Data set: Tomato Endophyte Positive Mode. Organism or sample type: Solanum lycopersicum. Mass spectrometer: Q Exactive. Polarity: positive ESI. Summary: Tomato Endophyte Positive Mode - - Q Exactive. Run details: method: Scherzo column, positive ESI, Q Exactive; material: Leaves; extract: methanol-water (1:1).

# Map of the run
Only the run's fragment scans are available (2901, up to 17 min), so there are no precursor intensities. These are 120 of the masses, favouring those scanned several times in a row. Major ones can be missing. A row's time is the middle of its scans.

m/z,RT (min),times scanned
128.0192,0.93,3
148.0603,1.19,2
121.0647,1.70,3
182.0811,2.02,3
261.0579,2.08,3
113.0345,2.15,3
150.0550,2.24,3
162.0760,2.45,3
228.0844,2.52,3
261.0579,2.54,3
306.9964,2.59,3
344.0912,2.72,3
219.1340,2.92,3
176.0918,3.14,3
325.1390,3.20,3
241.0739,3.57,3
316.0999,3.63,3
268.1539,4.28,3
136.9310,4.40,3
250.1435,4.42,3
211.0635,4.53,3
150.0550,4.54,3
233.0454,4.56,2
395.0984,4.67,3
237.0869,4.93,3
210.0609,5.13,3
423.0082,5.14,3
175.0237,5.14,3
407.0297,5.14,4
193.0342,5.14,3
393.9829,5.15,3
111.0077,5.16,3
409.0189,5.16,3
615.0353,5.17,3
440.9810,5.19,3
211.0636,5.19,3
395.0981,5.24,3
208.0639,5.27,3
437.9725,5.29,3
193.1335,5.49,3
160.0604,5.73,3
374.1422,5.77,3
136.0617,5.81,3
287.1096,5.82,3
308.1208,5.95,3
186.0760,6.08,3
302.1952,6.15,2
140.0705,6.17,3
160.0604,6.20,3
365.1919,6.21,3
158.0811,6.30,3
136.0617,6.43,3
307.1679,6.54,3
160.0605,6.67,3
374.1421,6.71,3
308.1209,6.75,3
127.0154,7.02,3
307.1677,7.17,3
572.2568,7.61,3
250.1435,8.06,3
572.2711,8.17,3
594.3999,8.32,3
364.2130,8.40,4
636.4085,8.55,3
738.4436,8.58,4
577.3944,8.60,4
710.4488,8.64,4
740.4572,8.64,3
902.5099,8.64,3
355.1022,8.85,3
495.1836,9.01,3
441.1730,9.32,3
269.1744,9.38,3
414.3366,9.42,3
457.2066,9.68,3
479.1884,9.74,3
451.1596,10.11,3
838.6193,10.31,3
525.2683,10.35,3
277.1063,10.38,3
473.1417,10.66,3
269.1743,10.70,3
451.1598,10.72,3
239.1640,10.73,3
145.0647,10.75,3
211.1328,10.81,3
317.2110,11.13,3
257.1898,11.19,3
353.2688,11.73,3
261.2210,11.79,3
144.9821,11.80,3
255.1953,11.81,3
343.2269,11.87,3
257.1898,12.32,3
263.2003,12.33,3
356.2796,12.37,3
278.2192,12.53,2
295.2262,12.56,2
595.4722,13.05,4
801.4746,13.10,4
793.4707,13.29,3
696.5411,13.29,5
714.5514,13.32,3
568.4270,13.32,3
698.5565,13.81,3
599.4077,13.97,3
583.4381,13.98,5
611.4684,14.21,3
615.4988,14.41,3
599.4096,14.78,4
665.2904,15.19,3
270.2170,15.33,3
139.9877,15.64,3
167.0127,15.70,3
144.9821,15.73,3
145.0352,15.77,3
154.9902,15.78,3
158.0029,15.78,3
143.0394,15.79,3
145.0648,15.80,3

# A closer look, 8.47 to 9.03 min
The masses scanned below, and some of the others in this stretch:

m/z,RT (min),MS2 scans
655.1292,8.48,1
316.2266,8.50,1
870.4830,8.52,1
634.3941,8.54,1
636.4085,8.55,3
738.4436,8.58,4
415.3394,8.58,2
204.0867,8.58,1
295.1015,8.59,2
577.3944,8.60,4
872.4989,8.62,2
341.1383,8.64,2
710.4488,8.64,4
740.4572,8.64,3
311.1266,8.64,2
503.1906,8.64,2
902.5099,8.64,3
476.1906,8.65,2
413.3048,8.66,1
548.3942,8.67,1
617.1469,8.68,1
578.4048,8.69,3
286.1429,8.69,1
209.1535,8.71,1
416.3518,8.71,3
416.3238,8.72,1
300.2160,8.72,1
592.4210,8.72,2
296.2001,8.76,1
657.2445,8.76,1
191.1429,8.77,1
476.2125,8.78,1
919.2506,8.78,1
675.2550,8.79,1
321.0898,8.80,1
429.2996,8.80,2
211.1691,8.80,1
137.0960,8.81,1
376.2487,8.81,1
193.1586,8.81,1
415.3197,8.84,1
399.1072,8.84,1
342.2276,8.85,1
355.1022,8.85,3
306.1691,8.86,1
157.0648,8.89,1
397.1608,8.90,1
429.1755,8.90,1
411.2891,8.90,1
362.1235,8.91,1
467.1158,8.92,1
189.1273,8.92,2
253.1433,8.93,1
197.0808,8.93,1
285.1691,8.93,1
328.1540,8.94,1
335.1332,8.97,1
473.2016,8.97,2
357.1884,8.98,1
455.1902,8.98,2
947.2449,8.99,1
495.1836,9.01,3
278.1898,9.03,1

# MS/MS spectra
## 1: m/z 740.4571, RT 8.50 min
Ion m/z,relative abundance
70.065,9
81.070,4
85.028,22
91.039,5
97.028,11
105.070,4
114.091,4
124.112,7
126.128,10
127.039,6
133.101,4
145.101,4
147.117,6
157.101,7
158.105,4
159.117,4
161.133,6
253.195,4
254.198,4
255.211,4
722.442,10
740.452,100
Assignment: Low-mass fragments fit 161.133 C12H17+, 159.117 C12H15+, 157.101 C12H13+, 147.117 C11H15+, 145.101 C11H13+, 133.101 C10H13+, 127.039 C6H7O3+, 126.128 C8H16N+, 124.112 C8H14N+, 114.091 C6H12NO+, 105.070 C8H9+, 97.028 C5H5O2+, 91.039 C3H7O3+, 85.028 C4H5O2+, 81.070 C6H9+, 70.065 C4H8N+. Commonly read as 70.065 (proline immonium), though other structures fit.

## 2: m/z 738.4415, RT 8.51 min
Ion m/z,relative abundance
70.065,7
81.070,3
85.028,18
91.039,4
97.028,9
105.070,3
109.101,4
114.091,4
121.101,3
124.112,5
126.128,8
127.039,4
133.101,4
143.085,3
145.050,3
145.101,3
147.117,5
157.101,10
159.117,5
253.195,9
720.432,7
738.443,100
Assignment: C39H64NO12+; most likely C39H63NO12 as [M+H]+. No structure assigned. Estimated probability 0.99.
Candidates for C39H63NO12 [M+H]+, with the chance of each:
- CC1CCC2(NC1)OC1CC3C4CC=C5CC(OC6OC(CO)C(O)C(OC7OC(CO)C(O)C(O)C7O)C6O)CCC5(C)C4CCC3(C)C1C2C (7%)
- CC1CCC2(NC1)OC1CC3C4CC=C5CC(OC6OC(CO)C(OC7OC(CO)C(O)C(O)C7O)C(O)C6O)CCC5(C)C4CCC3(C)C1C2C (in silico) (5%)
- other (88%)
Assigned peaks:
- 70.065 C4H8N+
- 81.070 C6H9+
- 85.028 C4H5O2+
- 91.039 C3H7O3+
- 97.028 C5H5O2+
- 105.070 C8H9+
- 109.101 C8H13+
- 114.091 C6H12NO+
- 121.101 C9H13+
- 124.112 C8H14N+
- 126.128 C8H16N+
- 127.039 C6H7O3+
- 133.101 C10H13+
- 143.085 C11H11+
- 145.050 C6H9O4+
- 145.101 C11H13+
- 147.117 C11H15+
- 157.101 C12H13+
- 159.117 C12H15+
- 253.195 C19H25+
- 720.432 C39H62NO11+ (H2O lost)
- 738.443 C39H64NO12+ precursor

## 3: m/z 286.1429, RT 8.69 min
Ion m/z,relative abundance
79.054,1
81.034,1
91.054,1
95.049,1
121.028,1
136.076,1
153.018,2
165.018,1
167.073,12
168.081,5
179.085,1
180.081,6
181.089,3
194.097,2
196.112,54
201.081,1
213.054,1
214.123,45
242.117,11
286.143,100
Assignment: C17H20NO3+; most likely C17H19NO3 as [M+H]+. No structure assigned. Estimated probability 0.98.
Assigned peaks:
- 167.073 C12H9N+•
- 168.081 C12H10N+ (C5H10O3 lost)
- 180.081 C13H10N+ (C4H10O3 lost)
- 194.097 C14H12N+ (C3H8O3 lost)
- 196.112 C14H14N+ (C3H6O3 lost)
- 214.123 C14H16NO+ (C3H4O2 lost)
- 242.117 C15H16NO2+ (C2H4O lost)
- 286.143 C17H20NO3+ precursor

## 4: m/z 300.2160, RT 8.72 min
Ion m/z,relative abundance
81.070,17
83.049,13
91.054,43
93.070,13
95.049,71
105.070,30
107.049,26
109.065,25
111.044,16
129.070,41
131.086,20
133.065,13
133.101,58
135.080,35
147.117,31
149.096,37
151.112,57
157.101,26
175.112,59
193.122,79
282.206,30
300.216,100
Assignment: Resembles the [M+H]+ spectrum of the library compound (NC(CCCCCC(=O)O)CCCCC(=O)O, m/z 246.1700); the precursor differs by +C4H6. 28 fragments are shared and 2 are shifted. Ion C16H30NO4+, neutral C16H29NO4. The scaffold is a hypothesis.
Assigned peaks:
- 81.070 C6H9+
- 83.049 C5H7O+
- 91.054 C7H7+
- 93.070 C7H9+
- 95.049 C6H7O+
- 105.070 C8H9+
- 107.049 C7H7O+
- 109.065 C7H9O+ (C9H21NO3 lost)
- 111.044 C6H7O2+ (C10H23NO2 lost)
- 129.070 C10H9+
- 131.086 C10H11+
- 133.101 C10H13+
- 147.117 C11H15+
- 149.096 C10H13O+
- 151.112 C10H15O+ (C6H15NO3 lost)
- 157.101 C12H13+
- 300.216 C16H30NO4+ precursor

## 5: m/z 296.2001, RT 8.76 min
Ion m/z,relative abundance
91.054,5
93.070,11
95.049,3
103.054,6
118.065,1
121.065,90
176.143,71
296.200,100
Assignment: Ion formula C20H26NO+; adduct and structure open. Estimated probability 0.99.
Assigned peaks:
- 91.054 C7H7+
- 93.070 C7H9+
- 103.054 C8H7+ (C12H19NO lost)
- 121.065 C8H9O+ (C12H17N lost)
- 176.143 C12H18N+ (C8H8O lost)
- 296.200 C20H26NO+ precursor

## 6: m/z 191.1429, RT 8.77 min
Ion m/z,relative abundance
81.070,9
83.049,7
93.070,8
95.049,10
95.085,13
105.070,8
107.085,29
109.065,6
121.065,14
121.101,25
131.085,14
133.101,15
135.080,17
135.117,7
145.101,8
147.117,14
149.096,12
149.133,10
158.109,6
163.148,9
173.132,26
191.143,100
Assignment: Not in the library, but it fragments like b-Caryophyllene oxide (C=C1CCC2OC2(C)CCC2C1CC2(C)C) offset by -30.0470 = -C2H6. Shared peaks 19, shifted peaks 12. Likely C13H18O, observed as [M+H]+. The scaffold is a hypothesis.
Assigned peaks:
- 81.070 C6H9+ (C7H10O lost)
- 83.049 C5H7O+ (C8H12 lost)
- 93.070 C7H9+ (C6H10O lost)
- 95.049 C6H7O+ (C7H12 lost)
- 95.085 C7H11+ (C6H8O lost)
- 105.070 C8H9+ (C5H10O lost)
- 107.085 C8H11+ (C5H8O lost)
- 109.065 C7H9O+ (C6H10 lost)
- 121.065 C8H9O+ (C5H10 lost)
- 121.101 C9H13+ (C4H6O lost)
- 131.085 C10H11+ (C3H8O lost)
- 133.101 C10H13+ (C3H6O lost)
- 135.080 C9H11O+ (C4H8 lost)
- 135.117 C10H15+ (C3H4O lost)
- 145.101 C11H13+ (C2H6O lost)
- 147.117 C11H15+ (C2H4O lost)
- 149.096 C10H13O+ (C3H6 lost)
- 149.133 C11H17+ (C2H2O lost)
- 163.148 C12H19+ (CO lost)
- 173.132 C13H17+ (H2O lost)
- 191.143 C13H19O+ precursor

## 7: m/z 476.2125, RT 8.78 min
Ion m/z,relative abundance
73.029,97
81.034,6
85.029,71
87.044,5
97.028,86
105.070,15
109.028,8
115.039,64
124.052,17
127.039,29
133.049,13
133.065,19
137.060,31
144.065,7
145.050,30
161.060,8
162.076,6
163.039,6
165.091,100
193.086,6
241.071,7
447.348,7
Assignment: C21H34NO11+; most likely C21H30O11 as [M+NH4]+. No structure assigned. Estimated probability 0.98.
Candidates for C21H30O11 [M+NH4]+, with the chance of each:
- Gein, C=CCc1ccc(OC2OC(COC3OCC(O)C(O)C3O)C(O)C(O)C2O)c(OC)c1 (44%)
- other (56%)
Assigned peaks:
- 73.029 C3H5O2+
- 81.034 C5H5O+
- 85.029 C4H5O2+
- 87.044 C4H7O2+
- 97.028 C5H5O2+
- 105.070 C8H9+
- 109.028 C6H5O2+
- 115.039 C5H7O3+
- 124.052 C7H8O2+•
- 127.039 C6H7O3+
- 133.049 C5H9O4+
- 133.065 C9H9O+
- 137.060 C8H9O2+
- 145.050 C6H9O4+
- 161.060 C10H9O2+
- 162.076 C6H12NO4+
- 163.039 C9H7O3+
- 165.091 C10H13O2+
- 193.086 C11H13O3+
- 241.071 C11H13O6+

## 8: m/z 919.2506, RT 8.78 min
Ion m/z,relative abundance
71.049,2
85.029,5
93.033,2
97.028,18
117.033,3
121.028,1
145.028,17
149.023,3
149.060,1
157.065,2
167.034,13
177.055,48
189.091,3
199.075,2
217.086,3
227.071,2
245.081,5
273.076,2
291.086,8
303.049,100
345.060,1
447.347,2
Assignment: Ion formula C42H47O23+; adduct and structure open. Estimated probability 1.00.
Assigned peaks:
- 85.029 C4H5O2+
- 97.028 C5H5O2+
- 145.028 C9H5O2+
- 167.034 C8H7O4+
- 177.055 C10H9O3+
- 245.081 C14H13O4+
- 291.086 C15H15O6+
- 303.049 C15H11O7+

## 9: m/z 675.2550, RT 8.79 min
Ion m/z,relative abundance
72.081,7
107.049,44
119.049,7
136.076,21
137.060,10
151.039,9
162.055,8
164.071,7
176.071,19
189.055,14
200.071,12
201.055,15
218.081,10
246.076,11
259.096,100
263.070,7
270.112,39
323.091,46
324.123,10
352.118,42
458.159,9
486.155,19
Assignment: Ion formula C36H39N2O11+; adduct and structure open. Another ion of the same compound would help confirm this. Estimated probability 0.92.
Assigned peaks:
- 72.081 C4H10N+
- 107.049 C7H7O+
- 119.049 C8H7O+
- 136.076 C8H10NO+
- 137.060 C8H9O2+
- 151.039 C8H7O3+
- 162.055 C9H8NO2+
- 164.071 C9H10NO2+
- 176.071 C10H10NO2+
- 189.055 C11H9O3+
- 200.071 C12H10NO2+
- 201.055 C12H9O3+
- 218.081 C12H12NO3+
- 246.076 C13H12NO4+
- 259.096 C15H15O4+
- 263.070 C17H11O3+
- 270.112 C16H16NO3+
- 323.091 C19H15O5+
- 324.123 C19H18NO4+
- 352.118 C20H18NO5+
- 458.159 C27H24NO6+
- 486.155 C28H24NO7+ (C8H15NO4 lost)

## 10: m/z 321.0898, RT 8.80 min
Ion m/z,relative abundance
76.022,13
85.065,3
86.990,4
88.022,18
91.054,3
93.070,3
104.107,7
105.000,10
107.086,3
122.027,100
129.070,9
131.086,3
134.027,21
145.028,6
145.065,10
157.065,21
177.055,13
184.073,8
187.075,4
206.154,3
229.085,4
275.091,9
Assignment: C15H17N2O4S+; most likely C15H16N2O4S as [M+H]+. No structure assigned. Estimated probability 0.97.
Assigned peaks:
- 76.022 C2H6NS+
- 88.022 C3H6NS+
- 105.000 C3H5O2S+
- 122.027 C3H8NO2S+ (C12H9NO2 lost)
- 129.070 C10H9+ (C5H8N2O4S lost)
- 134.027 C4H8NO2S+ (C11H9NO2 lost)
- 145.028 C9H5O2+ (C6H12N2O2S lost)
- 145.065 C10H9O+ (C5H8N2O3S lost)
- 157.065 C11H9O+ (C4H8N2O3S lost)
- 177.055 C10H9O3+ (C5H8N2OS lost)

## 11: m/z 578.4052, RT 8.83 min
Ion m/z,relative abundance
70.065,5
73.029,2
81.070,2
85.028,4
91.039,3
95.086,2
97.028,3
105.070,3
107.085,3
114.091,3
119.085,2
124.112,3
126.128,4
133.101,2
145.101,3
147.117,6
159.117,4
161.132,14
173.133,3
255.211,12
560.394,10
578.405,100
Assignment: Ion formula C33H56NO7+; adduct and structure open. Estimated probability 1.00. Likely class: Steroids and steroid derivatives.
Assigned peaks:
- 70.065 C4H8N+
- 73.029 C3H5O2+
- 81.070 C6H9+
- 85.028 C4H5O2+
- 91.039 C3H7O3+
- 95.086 C7H11+
- 97.028 C5H5O2+
- 105.070 C8H9+
- 107.085 C8H11+
- 114.091 C6H12NO+
- 119.085 C9H11+
- 124.112 C8H14N+
- 126.128 C8H16N+
- 133.101 C10H13+
- 145.101 C11H13+
- 147.117 C11H15+
- 159.117 C12H15+
- 161.132 C12H17+
- 173.133 C13H17+
- 255.211 C19H27+
- 560.394 C33H54NO6+ (H2O lost)
- 578.405 C33H56NO7+ precursor

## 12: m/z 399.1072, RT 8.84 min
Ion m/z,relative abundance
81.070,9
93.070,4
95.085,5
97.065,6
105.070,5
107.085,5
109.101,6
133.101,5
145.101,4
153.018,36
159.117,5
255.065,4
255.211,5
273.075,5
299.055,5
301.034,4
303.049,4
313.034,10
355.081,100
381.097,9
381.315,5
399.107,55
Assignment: Ion formula C21H19O8+; adduct and structure open. Estimated probability 1.00.
Assigned peaks:
- 81.070 C6H9+
- 93.070 C7H9+
- 95.085 C7H11+
- 97.065 C6H9O+
- 105.070 C8H9+
- 107.085 C8H11+
- 133.101 C10H13+
- 145.101 C11H13+
- 153.018 C7H5O4+
- 255.065 C15H11O4+ (C6H8O4 lost)
- 273.075 C15H13O5+ (C6H6O3 lost)
- 299.055 C16H11O6+ (C5H8O2 lost)
- 301.034 C15H9O7+ (C6H10O lost)
- 303.049 C15H11O7+ (C6H8O lost)
- 313.034 C16H9O7+ (C5H10O lost)
- 355.081 C19H15O7+ (C2H4O lost)
- 381.097 C21H17O7+ (H2O lost)
- 399.107 C21H19O8+ precursor

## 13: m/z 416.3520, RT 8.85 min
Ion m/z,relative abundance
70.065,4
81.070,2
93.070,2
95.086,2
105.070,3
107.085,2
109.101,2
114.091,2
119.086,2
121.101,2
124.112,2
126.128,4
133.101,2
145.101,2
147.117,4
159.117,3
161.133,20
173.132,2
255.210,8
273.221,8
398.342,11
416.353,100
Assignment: Level 2: Tomatidine | C27H45NO2 | [M+H]+ | CC1CCC2(NC1)OC1CC3C4CCC5CC(O)CCC5(C)C4CCC3(C)C1C2C.
Assigned peaks:
- 70.065 C4H8N+
- 81.070 C6H9+
- 93.070 C7H9+
- 95.086 C7H11+
- 105.070 C8H9+
- 107.085 C8H11+
- 109.101 C8H13+
- 114.091 C6H12NO+
- 119.086 C9H11+
- 121.101 C9H13+
- 124.112 C8H14N+
- 126.128 C8H16N+
- 133.101 C10H13+
- 145.101 C11H13+
- 147.117 C11H15+
- 159.117 C12H15+
- 161.133 C12H17+
- 173.132 C13H17+
- 255.210 C19H27+ (C8H19NO2 lost)
- 273.221 C19H29O+ (C8H17NO lost)
- 398.342 C27H44NO+ (H2O lost)
- 416.353 C27H46NO2+ precursor

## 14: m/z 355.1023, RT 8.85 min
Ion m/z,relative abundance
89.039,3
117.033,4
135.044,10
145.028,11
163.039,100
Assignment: Level 2: Chlorogenic Acid | C16H18O9 | [M+H]+ | O=C(C=Cc1ccc(O)c(O)c1)OC1CC(O)(C(=O)O)CC(O)C1O Ambiguous: Cryptochlorogenic acid (O=C(C=Cc1ccc(O)c(O)c1)OC1C(O)CC(O)(C(=O)O)CC1O) fits too.
Assigned peaks:
- 89.039 C7H5+
- 117.033 C8H5O+
- 135.044 C8H7O2+
- 145.028 C9H5O2+
- 163.039 C9H7O3+ (C7H12O6 lost)

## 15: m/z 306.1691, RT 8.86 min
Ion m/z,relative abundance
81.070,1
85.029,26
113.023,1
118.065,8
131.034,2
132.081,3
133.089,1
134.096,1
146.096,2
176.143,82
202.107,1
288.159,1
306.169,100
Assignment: Ion formula C17H24NO4+; adduct and structure open. Estimated probability 0.99.
Assigned peaks:
- 85.029 C4H5O2+
- 118.065 C8H8N+ (C9H16O4 lost)
- 132.081 C9H10N+ (C8H14O4 lost)
- 176.143 C12H18N+ (C5H6O4 lost)
- 306.169 C17H24NO4+ precursor

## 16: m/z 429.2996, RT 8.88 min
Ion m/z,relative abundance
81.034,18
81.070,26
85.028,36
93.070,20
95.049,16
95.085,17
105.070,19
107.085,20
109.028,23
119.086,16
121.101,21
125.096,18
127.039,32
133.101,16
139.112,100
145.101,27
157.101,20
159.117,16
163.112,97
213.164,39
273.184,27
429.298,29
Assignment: Precursor ion composition C27H41O4+; no structure assigned.
Assigned peaks:
- 81.034 C5H5O+
- 81.070 C6H9+
- 85.028 C4H5O2+
- 93.070 C7H9+
- 95.049 C6H7O+
- 95.085 C7H11+
- 105.070 C8H9+
- 107.085 C8H11+
- 109.028 C6H5O2+
- 119.086 C9H11+
- 121.101 C9H13+
- 125.096 C8H13O+
- 127.039 C6H7O3+
- 133.101 C10H13+
- 139.112 C9H15O+
- 145.101 C11H13+
- 157.101 C12H13+
- 159.117 C12H15+
- 163.112 C11H15O+
- 213.164 C16H21+
- 273.184 C18H25O2+ (C9H16O2 lost)
- 429.298 C27H41O4+ precursor

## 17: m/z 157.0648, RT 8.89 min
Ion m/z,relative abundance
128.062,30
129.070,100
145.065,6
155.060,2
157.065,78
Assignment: Ion formula C11H9O+; adduct and structure open. Estimated probability 0.99.
Candidates for C11H8O [M+H]+, with the chance of each:
- 4,5-Benzotropone, O=c1ccc2ccccc2cc1 (13%)
- other (87%)
Assigned peaks:
- 128.062 C10H8+•
- 129.070 C10H9+ (CO lost)

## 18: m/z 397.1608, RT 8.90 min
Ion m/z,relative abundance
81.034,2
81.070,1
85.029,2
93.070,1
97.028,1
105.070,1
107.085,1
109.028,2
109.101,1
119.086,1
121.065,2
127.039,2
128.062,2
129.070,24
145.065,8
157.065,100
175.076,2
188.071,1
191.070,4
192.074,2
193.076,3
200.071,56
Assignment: Best ion formula, uncertain: C21H26NaO6+. Another ion of the same compound would help confirm this. Estimated probability 0.58.
Assigned peaks:
- 129.070 C10H9+
- 145.065 C10H9O+
- 157.065 C11H9O+

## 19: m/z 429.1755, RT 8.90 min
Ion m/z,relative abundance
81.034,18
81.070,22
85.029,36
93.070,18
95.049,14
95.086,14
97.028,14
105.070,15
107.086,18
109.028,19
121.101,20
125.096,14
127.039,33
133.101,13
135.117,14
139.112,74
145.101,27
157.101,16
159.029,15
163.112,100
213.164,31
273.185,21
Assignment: C20H29O10+; most likely C20H28O10 as [M+H]+. No structure assigned. Estimated probability 0.78.
Assigned peaks:
- 81.034 C5H5O+
- 81.070 C6H9+
- 85.029 C4H5O2+
- 93.070 C7H9+
- 95.049 C6H7O+
- 95.086 C7H11+
- 97.028 C5H5O2+
- 105.070 C8H9+
- 107.086 C8H11+
- 109.028 C6H5O2+
- 121.101 C9H13+
- 125.096 C8H13O+
- 127.039 C6H7O3+
- 133.101 C10H13+
- 135.117 C10H15+
- 139.112 C9H15O+
- 145.101 C11H13+
- 157.101 C12H13+
- 159.029 C6H7O5+
- 163.112 C11H15O+
- 213.164 C16H21+
- 273.185 C18H25O2+ (C2H4O8 lost)

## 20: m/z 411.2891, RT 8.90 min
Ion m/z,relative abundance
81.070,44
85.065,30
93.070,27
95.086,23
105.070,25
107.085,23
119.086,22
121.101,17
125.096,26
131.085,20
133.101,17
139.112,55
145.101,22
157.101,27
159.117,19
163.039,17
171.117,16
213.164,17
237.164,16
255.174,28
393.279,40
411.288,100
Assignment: Ion formula C27H39O3+; adduct and structure open. May be an in-source fragment. Estimated probability 1.00.
Assigned peaks:
- 81.070 C6H9+
- 85.065 C5H9O+
- 93.070 C7H9+
- 95.086 C7H11+
- 105.070 C8H9+
- 107.085 C8H11+
- 119.086 C9H11+
- 121.101 C9H13+
- 125.096 C8H13O+
- 131.085 C10H11+
- 133.101 C10H13+
- 139.112 C9H15O+
- 145.101 C11H13+
- 157.101 C12H13+
- 159.117 C12H15+
- 163.039 C9H7O3+
- 171.117 C13H15+
- 213.164 C16H21+ (C11H18O3 lost)
- 237.164 C18H21+ (C9H18O3 lost)
- 255.174 C18H23O+ (C9H16O2 lost)
- 393.279 C27H37O2+ (H2O lost)
- 411.288 C27H39O3+ precursor

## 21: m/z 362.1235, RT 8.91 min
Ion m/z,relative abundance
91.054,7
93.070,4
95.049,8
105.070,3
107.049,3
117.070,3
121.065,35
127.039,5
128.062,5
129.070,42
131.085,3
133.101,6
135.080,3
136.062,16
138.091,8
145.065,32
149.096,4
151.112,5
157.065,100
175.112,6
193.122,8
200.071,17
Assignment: Best ion formula, uncertain: C18H20NO7+. Estimated probability 0.69.
Assigned peaks:
- 91.054 C7H7+
- 93.070 C7H9+
- 95.049 C6H7O+
- 121.065 C8H9O+
- 127.039 C6H7O3+
- 129.070 C10H9+
- 133.101 C10H13+
- 138.091 C8H12NO+
- 145.065 C10H9O+
- 151.112 C10H15O+
- 157.065 C11H9O+
- 175.112 C12H15O+ (C6H5NO6 lost)
- 193.122 C12H17O2+ (C6H3NO5 lost)
- 200.071 C12H10NO2+ (C6H10O5 lost)

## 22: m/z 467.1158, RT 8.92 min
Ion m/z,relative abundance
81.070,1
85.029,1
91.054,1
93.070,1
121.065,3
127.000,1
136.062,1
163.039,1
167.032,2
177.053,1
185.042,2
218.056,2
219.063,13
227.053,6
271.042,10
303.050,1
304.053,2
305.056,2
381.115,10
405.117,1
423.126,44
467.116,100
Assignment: C19H24NaO12+; most likely C19H24O12 as [M+Na]+. No structure assigned. Estimated probability 0.95.
Assigned peaks:
- 121.065 C8H9O+
- 185.042 C6H10NaO5+
- 219.063 C10H12NaO4+
- 227.053 C8H12NaO6+
- 271.042 C9H12NaO8+ (C10H12O4 lost)
- 381.115 C16H22NaO9+ (C3H2O3 lost)
- 423.126 C18H24NaO10+ (CO2 lost)
- 467.116 C19H24NaO12+ precursor

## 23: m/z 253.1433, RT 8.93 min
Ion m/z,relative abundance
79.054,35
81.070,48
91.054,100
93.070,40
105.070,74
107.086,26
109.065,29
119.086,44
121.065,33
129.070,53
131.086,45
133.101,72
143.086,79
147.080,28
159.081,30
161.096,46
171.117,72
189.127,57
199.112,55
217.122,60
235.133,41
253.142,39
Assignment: C14H21O4+; most likely C14H20O4 as [M+H]+. No structure assigned. Estimated probability 0.91.
Assigned peaks:
- 79.054 C6H7+ (C8H14O4 lost)
- 81.070 C6H9+ (C8H12O4 lost)
- 91.054 C7H7+ (C7H14O4 lost)
- 93.070 C7H9+ (C7H12O4 lost)
- 105.070 C8H9+ (C6H12O4 lost)
- 107.086 C8H11+ (C6H10O4 lost)
- 109.065 C7H9O+ (C7H12O3 lost)
- 119.086 C9H11+ (C5H10O4 lost)
- 121.065 C8H9O+ (C6H12O3 lost)
- 129.070 C10H9+
- 131.086 C10H11+ (C4H10O4 lost)
- 133.101 C10H13+ (C4H8O4 lost)
- 143.086 C11H11+
- 147.080 C10H11O+ (C4H10O3 lost)
- 159.081 C11H11O+
- 161.096 C11H13O+ (C3H8O3 lost)
- 171.117 C13H15+
- 189.127 C13H17O+ (CH2O2 + H2O lost)
- 199.112 C14H15O+ (3 H2O lost)
- 217.122 C14H17O2+ (2 H2O lost)
- 235.133 C14H19O3+ (H2O lost)
- 253.142 C14H21O4+ precursor

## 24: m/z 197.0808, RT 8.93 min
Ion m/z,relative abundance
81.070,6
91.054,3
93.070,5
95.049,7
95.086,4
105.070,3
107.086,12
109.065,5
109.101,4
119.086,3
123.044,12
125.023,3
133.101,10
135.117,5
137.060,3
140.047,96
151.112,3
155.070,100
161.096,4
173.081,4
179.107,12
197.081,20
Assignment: Formula C10H12O4, ion [M+H]+. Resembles 3',5'-Dimethoxy-4'-hydroxyacetophenone (CC(=O)c1cc(OC)c(O)c(OC)c1) but not peak for peak; possibly an isomer. The isomer COc1cc(O)c(C(C)=O)cc1OC fits about as well.
Assigned peaks:
- 95.049 C6H7O+ (C4H6O3 lost)
- 109.065 C7H9O+ (C3H4O3 lost)
- 123.044 C7H7O2+ (C3H6O2 lost)
- 125.023 C6H5O3+ (C4H8O lost)
- 140.047 C7H8O3+•
- 155.070 C8H11O3+ (C2H2O lost)
- 197.081 C10H13O4+ precursor

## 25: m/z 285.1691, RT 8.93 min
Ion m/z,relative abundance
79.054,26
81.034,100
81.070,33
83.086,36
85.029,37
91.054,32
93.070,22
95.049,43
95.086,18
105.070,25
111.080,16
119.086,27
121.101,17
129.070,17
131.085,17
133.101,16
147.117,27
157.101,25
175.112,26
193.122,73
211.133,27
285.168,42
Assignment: Ion formula C15H25O5+; adduct and structure open. Estimated probability 1.00. Likely class: Fatty Acyls.
Assigned peaks:
- 79.054 C6H7+
- 81.034 C5H5O+
- 81.070 C6H9+
- 83.086 C6H11+
- 85.029 C4H5O2+
- 91.054 C7H7+ (C8H18O5 lost)
- 93.070 C7H9+ (C8H16O5 lost)
- 95.049 C6H7O+ (C9H18O4 lost)
- 95.086 C7H11+ (C8H14O5 lost)
- 105.070 C8H9+ (C7H16O5 lost)
- 111.080 C7H11O+ (C8H14O4 lost)
- 119.086 C9H11+ (C6H14O5 lost)
- 121.101 C9H13+ (C6H12O5 lost)
- 129.070 C10H9+
- 131.085 C10H11+
- 133.101 C10H13+ (C5H12O5 lost)
- 147.117 C11H15+ (C4H10O5 lost)
- 157.101 C12H13+
- 175.112 C12H15O+
- 193.122 C12H17O2+ (C3H8O3 lost)
- 211.133 C12H19O3+ (C3H6O2 lost)
- 285.168 C15H25O5+ precursor

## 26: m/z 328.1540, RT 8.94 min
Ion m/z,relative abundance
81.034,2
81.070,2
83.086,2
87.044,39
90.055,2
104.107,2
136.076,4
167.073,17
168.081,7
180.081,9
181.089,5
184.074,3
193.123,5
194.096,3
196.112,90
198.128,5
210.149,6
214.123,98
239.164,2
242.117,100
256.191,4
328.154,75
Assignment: Ion formula C19H22NO4+; adduct and structure open. Estimated probability 0.99.
Assigned peaks:
- 87.044 C4H7O2+
- 167.073 C12H9N+•
- 168.081 C12H10N+ (C7H12O4 lost)
- 180.081 C13H10N+ (C6H12O4 lost)
- 193.123 C12H17O2+ (C7H5NO2 lost)
- 196.112 C14H14N+ (C5H8O4 lost)
- 198.128 C14H16N+ (C5H6O4 lost)
- 214.123 C14H16NO+ (C5H6O3 lost)
- 242.117 C15H16NO2+ (C4H6O2 lost)
- 328.154 C19H22NO4+ precursor

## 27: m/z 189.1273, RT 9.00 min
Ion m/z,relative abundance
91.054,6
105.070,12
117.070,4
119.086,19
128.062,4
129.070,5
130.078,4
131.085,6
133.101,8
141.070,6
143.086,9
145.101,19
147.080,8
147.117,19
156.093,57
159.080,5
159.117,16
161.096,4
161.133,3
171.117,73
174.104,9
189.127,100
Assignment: Ion formula C13H17O+; adduct and structure open. Estimated probability 1.00.
Assigned peaks:
- 91.054 C7H7+ (C6H10O lost)
- 105.070 C8H9+ (C5H8O lost)
- 117.070 C9H9+ (C4H8O lost)
- 119.086 C9H11+ (C4H6O lost)
- 129.070 C10H9+ (C3H8O lost)
- 131.085 C10H11+ (C3H6O lost)
- 133.101 C10H13+ (C3H4O lost)
- 141.070 C11H9+
- 143.086 C11H11+ (C2H6O lost)
- 145.101 C11H13+ (C2H4O lost)
- 147.080 C10H11O+ (C3H6 lost)
- 147.117 C11H15+ (C2H2O lost)
- 156.093 C12H12+•
- 159.080 C11H11O+ (C2H6 lost)
- 159.117 C12H15+ (CH2O lost)
- 161.096 C11H13O+ (C2H4 lost)
- 161.133 C12H17+ (CO lost)
- 171.117 C13H15+ (H2O lost)
- 174.104 C12H14O+•
- 189.127 C13H17O+ precursor

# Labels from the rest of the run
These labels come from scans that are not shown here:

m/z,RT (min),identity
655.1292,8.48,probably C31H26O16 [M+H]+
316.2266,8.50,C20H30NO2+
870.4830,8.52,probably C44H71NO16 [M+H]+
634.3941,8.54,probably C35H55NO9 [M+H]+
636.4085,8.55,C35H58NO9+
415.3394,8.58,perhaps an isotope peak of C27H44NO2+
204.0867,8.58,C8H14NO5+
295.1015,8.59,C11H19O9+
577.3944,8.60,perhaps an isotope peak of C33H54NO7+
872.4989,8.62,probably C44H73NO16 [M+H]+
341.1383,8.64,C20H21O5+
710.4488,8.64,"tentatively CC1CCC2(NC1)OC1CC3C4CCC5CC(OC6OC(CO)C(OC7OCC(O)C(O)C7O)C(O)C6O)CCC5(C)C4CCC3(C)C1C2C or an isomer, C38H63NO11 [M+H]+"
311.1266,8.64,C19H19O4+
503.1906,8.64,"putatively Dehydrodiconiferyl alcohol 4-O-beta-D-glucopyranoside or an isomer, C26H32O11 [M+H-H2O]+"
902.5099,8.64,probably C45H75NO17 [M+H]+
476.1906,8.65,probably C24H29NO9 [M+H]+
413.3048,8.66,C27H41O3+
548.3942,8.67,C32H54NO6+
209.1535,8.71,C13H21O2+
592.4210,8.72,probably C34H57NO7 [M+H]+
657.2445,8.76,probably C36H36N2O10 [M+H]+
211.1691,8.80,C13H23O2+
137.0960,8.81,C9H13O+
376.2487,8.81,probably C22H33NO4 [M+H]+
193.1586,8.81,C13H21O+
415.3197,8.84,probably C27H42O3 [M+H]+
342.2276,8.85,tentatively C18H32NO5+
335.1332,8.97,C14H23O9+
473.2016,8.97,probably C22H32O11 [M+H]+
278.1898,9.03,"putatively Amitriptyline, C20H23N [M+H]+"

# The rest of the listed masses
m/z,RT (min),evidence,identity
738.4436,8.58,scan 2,probably C39H63NO12 [M+H]+
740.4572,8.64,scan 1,unknown
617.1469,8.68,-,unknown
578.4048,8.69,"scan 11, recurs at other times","C33H56NO7+ (perhaps background, or a peak's tail)"
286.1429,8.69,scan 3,probably C17H19NO3 [M+H]+
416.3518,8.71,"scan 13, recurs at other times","putatively Tomatidine, C27H45NO2 [M+H]+ (perhaps background, or a peak's tail)"
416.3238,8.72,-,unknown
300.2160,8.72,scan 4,probably C16H29NO4 [M+H]+
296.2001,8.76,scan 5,C20H26NO+
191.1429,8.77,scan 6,probably C13H18O [M+H]+
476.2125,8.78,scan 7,probably C21H30O11 [M+NH4]+
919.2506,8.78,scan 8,C42H47O23+
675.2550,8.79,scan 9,probably C36H39N2O11+
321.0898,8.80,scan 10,probably C15H16N2O4S [M+H]+
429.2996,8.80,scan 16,C27H41O4+
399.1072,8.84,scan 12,C21H19O8+
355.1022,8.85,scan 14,"putatively Chlorogenic Acid or an isomer, C16H18O9 [M+H]+"
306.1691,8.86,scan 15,C17H24NO4+
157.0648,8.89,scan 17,C11H9O+
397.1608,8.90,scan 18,tentatively C21H26NaO6+
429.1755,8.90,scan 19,probably C20H28O10 [M+H]+
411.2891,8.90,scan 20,C27H39O3+
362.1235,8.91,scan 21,tentatively C18H20NO7+
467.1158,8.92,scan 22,probably C19H24O12 [M+Na]+
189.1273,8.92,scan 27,C13H17O+
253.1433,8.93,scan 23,probably C14H20O4 [M+H]+
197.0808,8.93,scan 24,"tentatively 3',5'-Dimethoxy-4'-hydroxyacetophenone or an isomer, C10H12O4 [M+H]+"
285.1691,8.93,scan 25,C15H25O5+
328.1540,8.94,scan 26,C19H22NO4+
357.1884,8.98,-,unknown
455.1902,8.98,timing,probably [M+H-H2O]+ of the molecule that gives 473.2016 (C22H32O11)
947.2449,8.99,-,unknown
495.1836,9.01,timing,probably [M+Na]+ of the molecule that gives 473.2016 (C22H32O11)

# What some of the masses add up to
- At 8.97 min, 3 masses probably come from one molecule, C22H32O11: 473.2016 [M+H]+, 495.1836 [M+Na]+ and 455.1902 [M+H-H2O]+.